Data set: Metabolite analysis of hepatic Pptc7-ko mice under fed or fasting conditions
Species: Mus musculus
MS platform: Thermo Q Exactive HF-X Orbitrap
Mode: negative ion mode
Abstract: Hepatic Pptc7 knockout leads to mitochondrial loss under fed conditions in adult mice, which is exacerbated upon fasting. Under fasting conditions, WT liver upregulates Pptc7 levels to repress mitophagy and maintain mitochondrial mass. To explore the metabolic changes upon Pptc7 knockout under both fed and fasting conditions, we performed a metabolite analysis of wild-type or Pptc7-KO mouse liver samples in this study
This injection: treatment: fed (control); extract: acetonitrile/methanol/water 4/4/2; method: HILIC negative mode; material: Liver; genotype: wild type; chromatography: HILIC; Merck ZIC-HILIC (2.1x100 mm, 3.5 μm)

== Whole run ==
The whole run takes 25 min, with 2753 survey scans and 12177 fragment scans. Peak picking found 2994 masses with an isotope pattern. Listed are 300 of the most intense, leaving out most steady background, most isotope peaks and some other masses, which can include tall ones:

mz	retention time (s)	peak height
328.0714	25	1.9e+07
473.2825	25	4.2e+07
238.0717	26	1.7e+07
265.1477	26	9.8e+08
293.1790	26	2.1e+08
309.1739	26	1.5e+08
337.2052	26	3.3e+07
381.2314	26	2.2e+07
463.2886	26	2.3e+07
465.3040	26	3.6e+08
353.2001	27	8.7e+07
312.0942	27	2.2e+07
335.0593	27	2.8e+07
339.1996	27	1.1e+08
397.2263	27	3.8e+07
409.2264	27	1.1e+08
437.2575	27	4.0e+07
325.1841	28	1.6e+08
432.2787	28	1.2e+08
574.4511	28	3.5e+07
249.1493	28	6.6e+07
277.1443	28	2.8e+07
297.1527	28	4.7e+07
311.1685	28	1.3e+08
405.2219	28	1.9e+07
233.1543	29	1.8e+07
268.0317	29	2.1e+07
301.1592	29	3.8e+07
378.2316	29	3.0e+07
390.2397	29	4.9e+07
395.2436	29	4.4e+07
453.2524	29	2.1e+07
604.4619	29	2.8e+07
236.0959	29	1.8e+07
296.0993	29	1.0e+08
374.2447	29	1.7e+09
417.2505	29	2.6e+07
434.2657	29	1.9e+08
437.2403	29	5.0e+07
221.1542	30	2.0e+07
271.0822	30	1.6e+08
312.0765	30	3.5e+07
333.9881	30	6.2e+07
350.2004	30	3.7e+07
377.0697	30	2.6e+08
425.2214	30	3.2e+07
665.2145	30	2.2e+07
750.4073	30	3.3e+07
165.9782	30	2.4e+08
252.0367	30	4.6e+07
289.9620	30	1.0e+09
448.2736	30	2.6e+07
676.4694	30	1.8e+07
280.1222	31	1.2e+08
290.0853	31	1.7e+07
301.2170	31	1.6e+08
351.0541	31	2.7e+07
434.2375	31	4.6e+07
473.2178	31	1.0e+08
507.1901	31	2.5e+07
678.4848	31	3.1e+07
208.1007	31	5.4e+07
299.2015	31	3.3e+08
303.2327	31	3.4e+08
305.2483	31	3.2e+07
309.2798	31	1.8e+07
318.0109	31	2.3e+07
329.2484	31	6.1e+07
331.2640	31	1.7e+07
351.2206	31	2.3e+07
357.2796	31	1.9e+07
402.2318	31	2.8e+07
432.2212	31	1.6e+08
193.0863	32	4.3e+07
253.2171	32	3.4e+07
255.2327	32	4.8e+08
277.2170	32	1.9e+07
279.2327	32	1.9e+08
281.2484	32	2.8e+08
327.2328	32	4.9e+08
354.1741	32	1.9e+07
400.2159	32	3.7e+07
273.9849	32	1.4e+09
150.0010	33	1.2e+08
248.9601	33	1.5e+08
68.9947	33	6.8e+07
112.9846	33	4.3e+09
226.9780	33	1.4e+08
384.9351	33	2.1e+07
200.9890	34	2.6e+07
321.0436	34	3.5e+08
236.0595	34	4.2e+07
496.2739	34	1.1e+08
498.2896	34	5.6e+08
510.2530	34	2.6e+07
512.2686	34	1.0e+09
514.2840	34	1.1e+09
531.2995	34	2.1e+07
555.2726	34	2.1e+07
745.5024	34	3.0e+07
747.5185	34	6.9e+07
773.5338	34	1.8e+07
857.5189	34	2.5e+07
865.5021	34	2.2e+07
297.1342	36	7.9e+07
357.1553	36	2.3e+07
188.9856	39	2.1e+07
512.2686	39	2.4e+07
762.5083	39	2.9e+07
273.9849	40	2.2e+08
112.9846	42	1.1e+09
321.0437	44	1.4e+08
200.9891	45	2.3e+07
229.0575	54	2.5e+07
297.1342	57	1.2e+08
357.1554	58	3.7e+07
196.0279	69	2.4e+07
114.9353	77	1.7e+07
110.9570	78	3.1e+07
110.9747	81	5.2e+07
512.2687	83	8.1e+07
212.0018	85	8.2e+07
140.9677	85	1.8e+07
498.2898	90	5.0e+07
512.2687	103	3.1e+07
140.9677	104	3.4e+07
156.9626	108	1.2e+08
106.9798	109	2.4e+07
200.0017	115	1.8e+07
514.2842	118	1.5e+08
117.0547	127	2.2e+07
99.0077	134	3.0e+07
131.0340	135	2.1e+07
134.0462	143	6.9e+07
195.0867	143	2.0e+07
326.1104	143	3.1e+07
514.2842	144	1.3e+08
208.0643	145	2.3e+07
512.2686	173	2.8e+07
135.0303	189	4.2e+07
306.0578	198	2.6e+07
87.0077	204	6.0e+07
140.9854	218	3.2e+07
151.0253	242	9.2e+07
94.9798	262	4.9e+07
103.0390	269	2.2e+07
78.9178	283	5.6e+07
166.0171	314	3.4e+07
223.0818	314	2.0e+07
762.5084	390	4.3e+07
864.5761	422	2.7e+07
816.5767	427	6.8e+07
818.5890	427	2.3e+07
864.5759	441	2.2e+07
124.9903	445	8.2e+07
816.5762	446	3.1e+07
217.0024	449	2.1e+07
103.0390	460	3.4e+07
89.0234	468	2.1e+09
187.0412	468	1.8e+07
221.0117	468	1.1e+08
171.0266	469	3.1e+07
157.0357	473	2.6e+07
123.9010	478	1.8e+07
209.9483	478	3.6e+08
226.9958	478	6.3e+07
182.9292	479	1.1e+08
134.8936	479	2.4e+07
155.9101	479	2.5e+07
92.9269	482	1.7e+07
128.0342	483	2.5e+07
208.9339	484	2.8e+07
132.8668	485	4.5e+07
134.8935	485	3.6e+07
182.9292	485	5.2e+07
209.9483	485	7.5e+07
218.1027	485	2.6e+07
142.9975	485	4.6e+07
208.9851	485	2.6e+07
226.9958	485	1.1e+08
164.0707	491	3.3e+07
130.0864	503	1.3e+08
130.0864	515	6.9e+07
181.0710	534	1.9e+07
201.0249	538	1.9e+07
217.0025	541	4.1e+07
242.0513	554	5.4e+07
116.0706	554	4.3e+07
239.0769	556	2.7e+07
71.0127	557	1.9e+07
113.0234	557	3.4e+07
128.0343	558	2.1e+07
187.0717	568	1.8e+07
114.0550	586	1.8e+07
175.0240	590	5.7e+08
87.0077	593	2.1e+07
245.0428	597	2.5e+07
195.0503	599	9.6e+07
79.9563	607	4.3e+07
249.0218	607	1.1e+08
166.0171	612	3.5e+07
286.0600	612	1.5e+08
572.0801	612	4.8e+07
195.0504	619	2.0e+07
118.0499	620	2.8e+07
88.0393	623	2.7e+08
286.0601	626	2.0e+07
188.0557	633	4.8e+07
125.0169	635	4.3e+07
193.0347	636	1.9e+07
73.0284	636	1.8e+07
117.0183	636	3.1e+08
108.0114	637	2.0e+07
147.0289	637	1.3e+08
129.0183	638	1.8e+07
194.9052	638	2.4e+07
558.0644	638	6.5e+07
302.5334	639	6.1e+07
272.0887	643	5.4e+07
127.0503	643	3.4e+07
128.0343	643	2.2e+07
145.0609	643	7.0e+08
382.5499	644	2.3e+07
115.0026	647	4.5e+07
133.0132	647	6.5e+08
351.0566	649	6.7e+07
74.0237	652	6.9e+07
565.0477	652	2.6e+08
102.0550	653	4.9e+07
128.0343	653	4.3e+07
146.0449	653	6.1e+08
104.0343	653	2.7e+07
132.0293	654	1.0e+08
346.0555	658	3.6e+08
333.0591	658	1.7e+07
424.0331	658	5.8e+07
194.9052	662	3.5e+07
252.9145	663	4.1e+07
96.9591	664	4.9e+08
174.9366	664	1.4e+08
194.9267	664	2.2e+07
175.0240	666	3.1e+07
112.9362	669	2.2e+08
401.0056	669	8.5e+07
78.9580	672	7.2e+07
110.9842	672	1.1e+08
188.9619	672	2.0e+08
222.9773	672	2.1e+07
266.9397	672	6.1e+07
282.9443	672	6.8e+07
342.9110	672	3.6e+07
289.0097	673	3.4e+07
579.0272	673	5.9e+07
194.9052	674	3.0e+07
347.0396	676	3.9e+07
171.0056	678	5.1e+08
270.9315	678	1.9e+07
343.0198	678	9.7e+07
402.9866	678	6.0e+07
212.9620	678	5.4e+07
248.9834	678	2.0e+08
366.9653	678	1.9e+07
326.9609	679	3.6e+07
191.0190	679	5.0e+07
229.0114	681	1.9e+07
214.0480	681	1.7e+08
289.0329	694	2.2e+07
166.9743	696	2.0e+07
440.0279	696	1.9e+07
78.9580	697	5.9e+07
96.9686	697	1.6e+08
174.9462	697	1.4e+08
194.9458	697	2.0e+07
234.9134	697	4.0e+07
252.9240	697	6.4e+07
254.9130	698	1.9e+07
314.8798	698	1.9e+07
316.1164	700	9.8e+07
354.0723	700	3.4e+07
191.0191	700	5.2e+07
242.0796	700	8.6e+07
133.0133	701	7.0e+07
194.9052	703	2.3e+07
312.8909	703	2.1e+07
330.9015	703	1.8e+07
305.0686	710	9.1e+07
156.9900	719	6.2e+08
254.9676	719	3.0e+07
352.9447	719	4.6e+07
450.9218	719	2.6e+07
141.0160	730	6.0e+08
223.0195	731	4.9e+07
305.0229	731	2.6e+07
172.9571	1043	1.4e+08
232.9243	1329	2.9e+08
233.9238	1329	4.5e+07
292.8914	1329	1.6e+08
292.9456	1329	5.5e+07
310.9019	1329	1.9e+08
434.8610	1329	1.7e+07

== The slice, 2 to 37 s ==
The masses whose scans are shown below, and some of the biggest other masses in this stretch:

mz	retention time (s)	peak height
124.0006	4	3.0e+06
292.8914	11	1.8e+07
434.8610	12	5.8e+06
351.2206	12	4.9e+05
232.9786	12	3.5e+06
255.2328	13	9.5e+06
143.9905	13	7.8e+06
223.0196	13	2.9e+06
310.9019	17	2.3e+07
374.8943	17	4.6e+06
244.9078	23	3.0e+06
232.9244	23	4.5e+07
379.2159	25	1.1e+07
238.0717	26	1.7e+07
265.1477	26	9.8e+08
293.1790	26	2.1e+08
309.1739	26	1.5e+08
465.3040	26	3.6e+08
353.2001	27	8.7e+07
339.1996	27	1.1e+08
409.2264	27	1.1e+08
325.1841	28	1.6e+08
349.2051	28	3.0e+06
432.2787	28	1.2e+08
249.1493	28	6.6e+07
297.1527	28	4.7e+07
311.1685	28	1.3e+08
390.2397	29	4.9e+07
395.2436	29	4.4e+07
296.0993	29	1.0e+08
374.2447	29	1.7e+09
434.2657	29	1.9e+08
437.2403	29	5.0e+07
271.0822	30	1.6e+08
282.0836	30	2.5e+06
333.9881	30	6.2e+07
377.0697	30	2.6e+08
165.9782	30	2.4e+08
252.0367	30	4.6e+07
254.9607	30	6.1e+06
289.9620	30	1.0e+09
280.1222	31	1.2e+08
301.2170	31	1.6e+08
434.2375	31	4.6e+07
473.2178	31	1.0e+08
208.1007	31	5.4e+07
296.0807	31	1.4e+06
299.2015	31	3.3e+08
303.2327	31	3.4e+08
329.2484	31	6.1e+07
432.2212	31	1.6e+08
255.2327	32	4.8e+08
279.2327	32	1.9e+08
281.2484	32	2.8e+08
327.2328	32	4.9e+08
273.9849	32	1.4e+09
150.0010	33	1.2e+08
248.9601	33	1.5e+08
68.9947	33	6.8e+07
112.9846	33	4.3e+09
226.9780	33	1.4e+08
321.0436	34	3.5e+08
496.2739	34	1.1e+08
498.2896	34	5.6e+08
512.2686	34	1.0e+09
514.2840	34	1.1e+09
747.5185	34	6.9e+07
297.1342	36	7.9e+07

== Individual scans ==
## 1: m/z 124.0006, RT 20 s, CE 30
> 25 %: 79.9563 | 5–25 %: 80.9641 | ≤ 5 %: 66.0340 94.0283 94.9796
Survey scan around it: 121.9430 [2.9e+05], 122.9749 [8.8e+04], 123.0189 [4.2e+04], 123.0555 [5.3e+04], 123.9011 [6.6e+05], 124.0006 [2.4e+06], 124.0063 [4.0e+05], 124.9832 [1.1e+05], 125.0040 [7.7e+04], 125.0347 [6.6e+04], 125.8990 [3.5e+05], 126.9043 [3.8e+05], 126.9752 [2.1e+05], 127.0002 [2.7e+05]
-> Likely inorganic or metal-containing ion.

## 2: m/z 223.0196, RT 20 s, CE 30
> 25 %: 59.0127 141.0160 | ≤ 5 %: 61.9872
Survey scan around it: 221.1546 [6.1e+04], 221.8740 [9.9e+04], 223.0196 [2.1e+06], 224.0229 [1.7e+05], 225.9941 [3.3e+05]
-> Likely salt cluster ion: C6H9O6Na2-.

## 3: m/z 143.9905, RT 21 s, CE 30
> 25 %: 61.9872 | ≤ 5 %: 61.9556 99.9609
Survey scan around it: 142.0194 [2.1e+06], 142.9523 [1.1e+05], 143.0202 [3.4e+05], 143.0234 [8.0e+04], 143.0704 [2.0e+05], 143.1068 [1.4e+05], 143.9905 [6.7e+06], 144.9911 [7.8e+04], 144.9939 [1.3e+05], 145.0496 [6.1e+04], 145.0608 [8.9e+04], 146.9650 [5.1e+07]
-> Likely salt cluster ion: C2H3NO5Na-. This scan alone may not settle the call.

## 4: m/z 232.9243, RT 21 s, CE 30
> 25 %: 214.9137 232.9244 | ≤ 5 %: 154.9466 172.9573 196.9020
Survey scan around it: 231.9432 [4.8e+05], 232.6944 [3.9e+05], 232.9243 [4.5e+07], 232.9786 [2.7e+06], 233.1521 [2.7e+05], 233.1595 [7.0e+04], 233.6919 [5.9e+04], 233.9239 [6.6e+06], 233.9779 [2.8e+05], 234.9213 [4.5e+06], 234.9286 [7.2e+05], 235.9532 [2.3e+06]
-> Likely inorganic or metal-containing ion.

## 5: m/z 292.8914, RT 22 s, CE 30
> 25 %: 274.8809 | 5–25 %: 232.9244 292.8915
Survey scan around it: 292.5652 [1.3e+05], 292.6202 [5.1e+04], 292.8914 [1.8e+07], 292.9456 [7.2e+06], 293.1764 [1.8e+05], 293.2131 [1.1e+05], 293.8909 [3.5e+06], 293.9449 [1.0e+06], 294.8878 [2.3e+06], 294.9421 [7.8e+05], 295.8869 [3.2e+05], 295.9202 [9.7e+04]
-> Best ion formula, uncertain: C5H3Cl2O8S-. This scan alone may not settle the call.
Assigned peaks:
292.8915 precursor
274.8809 C5HCl2O7S- (H2O lost)
232.9244 C4H3Cl2O7- (COS lost)

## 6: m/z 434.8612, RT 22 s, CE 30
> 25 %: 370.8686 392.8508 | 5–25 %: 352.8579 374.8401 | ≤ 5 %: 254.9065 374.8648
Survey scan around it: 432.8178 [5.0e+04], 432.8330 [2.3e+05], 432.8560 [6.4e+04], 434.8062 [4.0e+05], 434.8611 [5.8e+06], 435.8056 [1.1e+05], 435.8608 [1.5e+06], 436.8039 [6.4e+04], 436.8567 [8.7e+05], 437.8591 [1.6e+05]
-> Likely inorganic or metal-containing ion.

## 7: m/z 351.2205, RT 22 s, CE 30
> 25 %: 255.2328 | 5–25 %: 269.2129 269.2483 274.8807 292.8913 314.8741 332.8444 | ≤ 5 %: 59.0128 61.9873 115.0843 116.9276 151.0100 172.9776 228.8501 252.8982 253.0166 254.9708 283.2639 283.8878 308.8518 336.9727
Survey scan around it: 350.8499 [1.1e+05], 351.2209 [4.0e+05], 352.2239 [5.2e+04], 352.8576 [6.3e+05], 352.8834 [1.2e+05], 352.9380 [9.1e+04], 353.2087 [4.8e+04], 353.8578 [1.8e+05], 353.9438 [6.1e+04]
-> Best ion formula, uncertain: C17H35O5S-. Another ion of the same compound would help confirm this.

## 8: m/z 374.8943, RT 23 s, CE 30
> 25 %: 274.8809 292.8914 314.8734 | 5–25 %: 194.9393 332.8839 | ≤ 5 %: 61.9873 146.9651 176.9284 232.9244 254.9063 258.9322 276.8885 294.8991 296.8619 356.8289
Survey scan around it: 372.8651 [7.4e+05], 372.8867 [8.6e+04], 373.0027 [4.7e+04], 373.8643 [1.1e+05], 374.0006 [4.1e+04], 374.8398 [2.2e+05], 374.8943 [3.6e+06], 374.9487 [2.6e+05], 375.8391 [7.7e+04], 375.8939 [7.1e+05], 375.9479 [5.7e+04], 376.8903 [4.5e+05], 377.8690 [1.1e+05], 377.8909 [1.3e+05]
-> Likely inorganic or metal-containing ion.

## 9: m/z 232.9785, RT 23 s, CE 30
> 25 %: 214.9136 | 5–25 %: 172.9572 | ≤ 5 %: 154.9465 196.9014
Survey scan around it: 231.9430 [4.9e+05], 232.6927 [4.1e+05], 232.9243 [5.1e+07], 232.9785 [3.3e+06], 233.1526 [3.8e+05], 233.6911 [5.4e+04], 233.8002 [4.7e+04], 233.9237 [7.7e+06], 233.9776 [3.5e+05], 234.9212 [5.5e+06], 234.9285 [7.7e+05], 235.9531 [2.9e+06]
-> Likely inorganic or metal-containing ion. The spectrum may be mixed.

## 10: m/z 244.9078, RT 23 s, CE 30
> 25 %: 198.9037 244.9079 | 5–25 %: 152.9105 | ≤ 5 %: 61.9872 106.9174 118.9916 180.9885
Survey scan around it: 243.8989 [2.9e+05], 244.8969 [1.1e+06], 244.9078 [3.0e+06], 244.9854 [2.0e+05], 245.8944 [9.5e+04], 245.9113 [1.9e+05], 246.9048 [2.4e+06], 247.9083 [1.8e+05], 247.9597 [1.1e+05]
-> Likely inorganic or metal-containing ion.

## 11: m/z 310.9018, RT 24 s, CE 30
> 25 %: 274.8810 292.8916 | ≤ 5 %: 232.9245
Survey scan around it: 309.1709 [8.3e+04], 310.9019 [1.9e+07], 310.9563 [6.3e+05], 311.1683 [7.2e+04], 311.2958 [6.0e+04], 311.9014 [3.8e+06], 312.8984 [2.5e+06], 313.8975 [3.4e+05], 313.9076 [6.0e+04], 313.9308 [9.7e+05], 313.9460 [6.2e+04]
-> Best ion formula, uncertain: C5H5Cl2O9S-. Another ion of the same compound would help confirm this.
Assigned peaks:
292.8916 C5H3Cl2O8S- (H2O lost)
274.8810 C5HCl2O7S- (2 H2O lost)

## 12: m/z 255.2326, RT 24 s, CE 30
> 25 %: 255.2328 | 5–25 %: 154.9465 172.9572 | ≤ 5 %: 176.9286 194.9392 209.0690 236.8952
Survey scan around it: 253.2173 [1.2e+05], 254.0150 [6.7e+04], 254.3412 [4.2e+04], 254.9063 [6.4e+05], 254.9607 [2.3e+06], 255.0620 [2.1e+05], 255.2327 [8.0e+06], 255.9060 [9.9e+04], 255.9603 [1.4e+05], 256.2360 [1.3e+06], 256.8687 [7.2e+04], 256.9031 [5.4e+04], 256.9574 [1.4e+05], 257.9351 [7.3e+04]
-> Ion C16H31O2-, likely [M-H]- of C16H32O2; structure open.

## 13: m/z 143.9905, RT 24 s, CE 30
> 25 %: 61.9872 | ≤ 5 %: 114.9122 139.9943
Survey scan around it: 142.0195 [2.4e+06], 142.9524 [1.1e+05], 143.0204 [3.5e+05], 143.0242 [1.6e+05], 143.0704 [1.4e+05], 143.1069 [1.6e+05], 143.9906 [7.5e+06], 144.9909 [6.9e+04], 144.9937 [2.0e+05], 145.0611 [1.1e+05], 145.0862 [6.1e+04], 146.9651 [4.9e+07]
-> Likely salt cluster ion: C2H3NO5Na-. This scan alone may not settle the call.

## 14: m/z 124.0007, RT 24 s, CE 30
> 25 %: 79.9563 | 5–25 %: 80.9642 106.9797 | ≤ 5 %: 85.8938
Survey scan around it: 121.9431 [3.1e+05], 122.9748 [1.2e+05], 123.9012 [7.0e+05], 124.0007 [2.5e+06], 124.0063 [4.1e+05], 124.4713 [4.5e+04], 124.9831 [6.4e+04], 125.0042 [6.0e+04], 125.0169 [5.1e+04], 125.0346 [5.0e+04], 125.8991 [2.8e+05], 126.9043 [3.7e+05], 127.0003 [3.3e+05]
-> Likely inorganic or metal-containing ion. This scan alone may not settle the call.

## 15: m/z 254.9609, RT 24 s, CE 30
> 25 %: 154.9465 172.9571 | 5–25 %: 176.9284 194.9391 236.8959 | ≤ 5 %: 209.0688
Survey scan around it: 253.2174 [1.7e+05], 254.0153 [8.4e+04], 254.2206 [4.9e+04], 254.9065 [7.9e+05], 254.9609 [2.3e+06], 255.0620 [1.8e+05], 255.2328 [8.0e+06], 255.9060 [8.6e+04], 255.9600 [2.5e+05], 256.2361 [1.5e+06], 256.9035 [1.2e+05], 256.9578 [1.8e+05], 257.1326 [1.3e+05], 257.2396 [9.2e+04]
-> Likely inorganic or metal-containing ion. The spectrum may be mixed.

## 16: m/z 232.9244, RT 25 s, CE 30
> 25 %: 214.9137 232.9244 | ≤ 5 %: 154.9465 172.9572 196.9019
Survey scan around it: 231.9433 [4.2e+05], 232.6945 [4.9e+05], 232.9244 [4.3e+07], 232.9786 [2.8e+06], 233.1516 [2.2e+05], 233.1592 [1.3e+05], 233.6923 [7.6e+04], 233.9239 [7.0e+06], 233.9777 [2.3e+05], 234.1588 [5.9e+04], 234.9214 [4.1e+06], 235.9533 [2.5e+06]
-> Likely inorganic or metal-containing ion.

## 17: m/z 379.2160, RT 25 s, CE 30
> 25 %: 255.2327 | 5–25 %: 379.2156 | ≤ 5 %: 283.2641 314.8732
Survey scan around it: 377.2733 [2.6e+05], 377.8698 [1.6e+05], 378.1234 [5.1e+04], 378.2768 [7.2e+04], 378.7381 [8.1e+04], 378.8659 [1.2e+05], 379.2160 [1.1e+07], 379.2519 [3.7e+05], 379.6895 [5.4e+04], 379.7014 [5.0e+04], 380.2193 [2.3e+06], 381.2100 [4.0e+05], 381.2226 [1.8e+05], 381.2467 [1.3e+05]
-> Best ion formula, uncertain: C18H35O6S-. Another ion of the same compound would help confirm this.

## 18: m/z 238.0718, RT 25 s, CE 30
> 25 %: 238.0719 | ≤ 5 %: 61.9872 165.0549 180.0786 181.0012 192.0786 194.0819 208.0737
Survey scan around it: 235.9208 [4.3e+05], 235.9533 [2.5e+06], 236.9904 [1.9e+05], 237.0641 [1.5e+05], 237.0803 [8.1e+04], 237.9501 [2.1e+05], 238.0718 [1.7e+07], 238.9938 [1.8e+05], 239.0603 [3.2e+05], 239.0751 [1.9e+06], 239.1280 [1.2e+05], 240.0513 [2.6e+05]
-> Precursor ion composition C11H12NO5-; no structure assigned.
Assigned peaks:
238.0719 precursor
180.0786 C10H12O3-•
165.0549 C9H9O3- (C2H3NO2 lost)

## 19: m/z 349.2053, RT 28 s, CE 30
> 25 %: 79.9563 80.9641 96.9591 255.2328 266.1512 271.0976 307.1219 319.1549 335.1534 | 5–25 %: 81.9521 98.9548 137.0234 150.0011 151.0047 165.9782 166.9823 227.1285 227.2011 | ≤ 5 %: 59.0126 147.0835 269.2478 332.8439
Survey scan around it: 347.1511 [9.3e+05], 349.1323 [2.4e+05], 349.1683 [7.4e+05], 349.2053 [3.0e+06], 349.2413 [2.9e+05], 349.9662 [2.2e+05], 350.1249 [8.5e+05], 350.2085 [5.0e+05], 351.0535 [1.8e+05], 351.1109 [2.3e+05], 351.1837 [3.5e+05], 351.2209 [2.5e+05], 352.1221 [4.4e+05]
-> Ion formula C17H33O5S-; adduct and structure open. Another ion of the same compound would help confirm this.
Assigned peaks:
319.1549 C15H27O5S- (C2H6 lost)
227.2011 C14H27O2- (C3H6O3S lost)
227.1285 C12H19O4-
147.0835 C7H15OS-
137.0234 C7H5O3-
96.9591 HO4S-
80.9641 HO3S-
59.0126 C2H3O2-

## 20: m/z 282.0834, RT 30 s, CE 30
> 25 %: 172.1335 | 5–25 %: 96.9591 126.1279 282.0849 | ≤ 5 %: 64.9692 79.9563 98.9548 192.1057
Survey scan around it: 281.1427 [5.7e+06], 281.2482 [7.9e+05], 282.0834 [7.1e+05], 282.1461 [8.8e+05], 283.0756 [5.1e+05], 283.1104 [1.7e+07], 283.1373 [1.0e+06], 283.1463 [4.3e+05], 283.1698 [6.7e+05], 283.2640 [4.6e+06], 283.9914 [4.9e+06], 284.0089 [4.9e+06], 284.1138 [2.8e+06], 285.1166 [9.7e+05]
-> Ranked ion formulas (unconfirmed): C10H20NO4S2- 0.81. If right, neutral C10H21NO4S2, [M-H]-. If C10H20NO4S2-: assigned ions: 172.1335 C9H18NO2-, 126.1279 C8H16N-, 96.9591 HO4S-. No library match. The spectrum may be mixed.

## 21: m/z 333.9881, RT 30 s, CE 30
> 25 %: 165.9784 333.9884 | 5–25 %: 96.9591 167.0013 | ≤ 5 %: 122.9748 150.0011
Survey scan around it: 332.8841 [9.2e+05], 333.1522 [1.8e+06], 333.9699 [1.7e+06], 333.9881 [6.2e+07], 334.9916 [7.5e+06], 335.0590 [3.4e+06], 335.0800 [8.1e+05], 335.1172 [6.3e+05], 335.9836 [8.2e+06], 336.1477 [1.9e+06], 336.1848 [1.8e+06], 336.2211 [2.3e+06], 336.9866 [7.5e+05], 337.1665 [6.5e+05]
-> Ion C11H12NO5S3-, likely [M-H]- of C11H13NO5S3; structure open. Likely class: Benzothiazoles.
Ranked candidates for C11H13NO5S3 [M-H]-:
O=S(=O)(O)OCCOCCSc1nc2ccccc2s1 (in silico) (11%)
not listed (89%)
Assigned peaks:
333.9884 precursor
167.0013 C4H7O5S- (C7H5NS2 lost)
165.9784 C7H4NS2- (C4H8O5S lost)
96.9591 HO4S-

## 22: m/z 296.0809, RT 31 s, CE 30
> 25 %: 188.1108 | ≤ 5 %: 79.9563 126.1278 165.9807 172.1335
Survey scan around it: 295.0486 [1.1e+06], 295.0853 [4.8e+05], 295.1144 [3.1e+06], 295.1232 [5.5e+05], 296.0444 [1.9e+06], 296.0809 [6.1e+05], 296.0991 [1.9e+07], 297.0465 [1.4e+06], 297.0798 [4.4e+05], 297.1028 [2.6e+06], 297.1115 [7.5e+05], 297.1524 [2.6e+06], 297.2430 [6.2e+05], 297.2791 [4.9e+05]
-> Ion formula C10H18NO7S-; adduct and structure open. Another ion of the same compound would help confirm this.
Assigned peaks:
172.1335 C9H18NO2- (CO5S lost)

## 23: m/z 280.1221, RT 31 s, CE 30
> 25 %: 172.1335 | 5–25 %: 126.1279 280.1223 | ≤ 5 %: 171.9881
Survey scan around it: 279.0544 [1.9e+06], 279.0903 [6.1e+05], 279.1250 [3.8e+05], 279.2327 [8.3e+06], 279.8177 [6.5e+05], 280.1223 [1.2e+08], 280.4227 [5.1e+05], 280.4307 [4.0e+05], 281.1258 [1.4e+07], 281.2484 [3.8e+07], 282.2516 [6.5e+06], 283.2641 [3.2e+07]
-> Ion formula C11H22NO5S-; adduct and structure open. Likely class: Fatty Acyls.
Assigned peaks:
280.1223 precursor
172.1335 C9H18NO2- (C2H4O3S lost)
126.1279 C8H16N- (C3H6O5S lost)

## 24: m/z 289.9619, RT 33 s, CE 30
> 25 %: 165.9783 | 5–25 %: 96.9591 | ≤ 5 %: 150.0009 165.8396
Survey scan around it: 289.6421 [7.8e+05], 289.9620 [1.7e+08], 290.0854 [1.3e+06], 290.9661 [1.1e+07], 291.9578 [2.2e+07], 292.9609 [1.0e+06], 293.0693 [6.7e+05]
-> Ion C9H8NO4S3-, likely [M-H]- of C9H9NO4S3; structure open. Likely class: Benzothiazoles.
Ranked candidates for C9H9NO4S3 [M-H]-:
O=S(=O)(O)OCCSc1nc2ccccc2s1 (in silico) (21%)
not listed (79%)
Assigned peaks:
165.9783 C7H4NS2- (C2H4O4S lost)
96.9591 HO4S- (C9H7NS2 lost)

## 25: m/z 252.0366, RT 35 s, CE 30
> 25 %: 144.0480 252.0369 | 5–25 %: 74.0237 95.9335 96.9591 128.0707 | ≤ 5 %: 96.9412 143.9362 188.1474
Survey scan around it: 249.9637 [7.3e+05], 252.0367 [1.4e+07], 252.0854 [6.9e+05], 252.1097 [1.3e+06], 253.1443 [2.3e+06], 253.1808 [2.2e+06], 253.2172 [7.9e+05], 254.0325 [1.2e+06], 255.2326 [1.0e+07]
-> Ranked ion formulas (unconfirmed): C8H14NO4S2- 0.74. If right, neutral C8H15NO4S2, [M-H]-. If C8H14NO4S2-: peaks explained: 144.0480 C6H10NOS-, 128.0707 C6H10NO2-, 96.9591 HO4S-, 74.0237 C2H4NO2-. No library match.

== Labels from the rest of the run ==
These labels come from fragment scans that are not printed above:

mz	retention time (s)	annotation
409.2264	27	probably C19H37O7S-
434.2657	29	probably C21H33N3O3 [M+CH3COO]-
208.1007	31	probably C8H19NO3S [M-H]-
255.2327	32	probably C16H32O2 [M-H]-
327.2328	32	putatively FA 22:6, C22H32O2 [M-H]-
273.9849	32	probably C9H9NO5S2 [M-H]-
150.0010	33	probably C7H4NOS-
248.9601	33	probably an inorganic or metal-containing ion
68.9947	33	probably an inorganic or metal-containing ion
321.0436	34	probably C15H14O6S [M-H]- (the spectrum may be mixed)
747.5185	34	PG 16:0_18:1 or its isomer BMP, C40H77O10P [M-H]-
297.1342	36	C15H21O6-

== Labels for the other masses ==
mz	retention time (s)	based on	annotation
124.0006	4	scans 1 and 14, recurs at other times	probably an inorganic or metal-containing ion (perhaps background, or a peak's tail)
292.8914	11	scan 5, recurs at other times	tentatively C5H3Cl2O8S- (perhaps background, or a peak's tail)
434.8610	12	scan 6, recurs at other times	probably an inorganic or metal-containing ion (perhaps background, or a peak's tail)
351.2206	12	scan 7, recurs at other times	tentatively C17H35O5S- (perhaps background, or a peak's tail)
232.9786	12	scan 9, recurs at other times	probably an inorganic or metal-containing ion (perhaps background, or a peak's tail)
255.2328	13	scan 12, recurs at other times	probably C16H32O2 [M-H]- (perhaps background, or a peak's tail)
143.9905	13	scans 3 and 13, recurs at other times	probably a salt cluster ion (perhaps background, or a peak's tail)
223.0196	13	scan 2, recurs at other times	probably a salt cluster ion (perhaps background, or a peak's tail)
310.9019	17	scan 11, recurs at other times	tentatively C5H5Cl2O9S- (perhaps background, or a peak's tail)
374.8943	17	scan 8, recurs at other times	probably an inorganic or metal-containing ion (perhaps background, or a peak's tail)
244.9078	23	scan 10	probably an inorganic or metal-containing ion
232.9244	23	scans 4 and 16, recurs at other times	probably an inorganic or metal-containing ion (perhaps background, or a peak's tail)
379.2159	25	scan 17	tentatively C18H35O6S-
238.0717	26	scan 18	C11H12NO5-
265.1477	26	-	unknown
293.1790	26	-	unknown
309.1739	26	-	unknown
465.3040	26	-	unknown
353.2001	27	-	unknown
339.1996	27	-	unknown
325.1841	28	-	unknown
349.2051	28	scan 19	probably C17H33O5S-
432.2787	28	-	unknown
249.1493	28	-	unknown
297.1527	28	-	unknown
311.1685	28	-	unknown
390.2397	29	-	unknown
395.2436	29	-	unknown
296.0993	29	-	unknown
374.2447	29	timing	probably [M-H]- of the molecule that gives 434.2657 (C21H33N3O3)
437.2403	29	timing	probably [M+NO3]- of the molecule that gives 434.2657 (C21H33N3O3)
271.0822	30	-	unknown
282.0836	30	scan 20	unknown
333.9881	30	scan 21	probably C11H13NO5S3 [M-H]-
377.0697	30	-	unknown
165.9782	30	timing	probably an in-source fragment of the molecule that gives 289.9620 (C9H9NO4S3)
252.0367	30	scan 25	unknown
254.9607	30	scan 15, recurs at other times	probably an inorganic or metal-containing ion (perhaps background, or a peak's tail)
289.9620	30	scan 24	probably C9H9NO4S3 [M-H]-
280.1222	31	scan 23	C11H22NO5S-
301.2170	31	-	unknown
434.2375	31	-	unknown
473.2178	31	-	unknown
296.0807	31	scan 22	probably C10H18NO7S-
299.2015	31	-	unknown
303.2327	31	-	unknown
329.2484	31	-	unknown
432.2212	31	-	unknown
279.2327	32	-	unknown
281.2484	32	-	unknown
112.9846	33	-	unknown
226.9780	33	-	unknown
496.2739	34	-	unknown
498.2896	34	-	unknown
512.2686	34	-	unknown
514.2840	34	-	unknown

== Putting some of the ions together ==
- At 29 s, 3 masses probably come from one molecule, C21H33N3O3: 434.2657 [M+CH3COO]-, 374.2447 [M-H]- and 437.2403 [M+NO3]-.
- At 30 s, 2 masses probably come from one molecule, C9H9NO4S3: 289.9620 [M-H]- and 165.9782 fragment.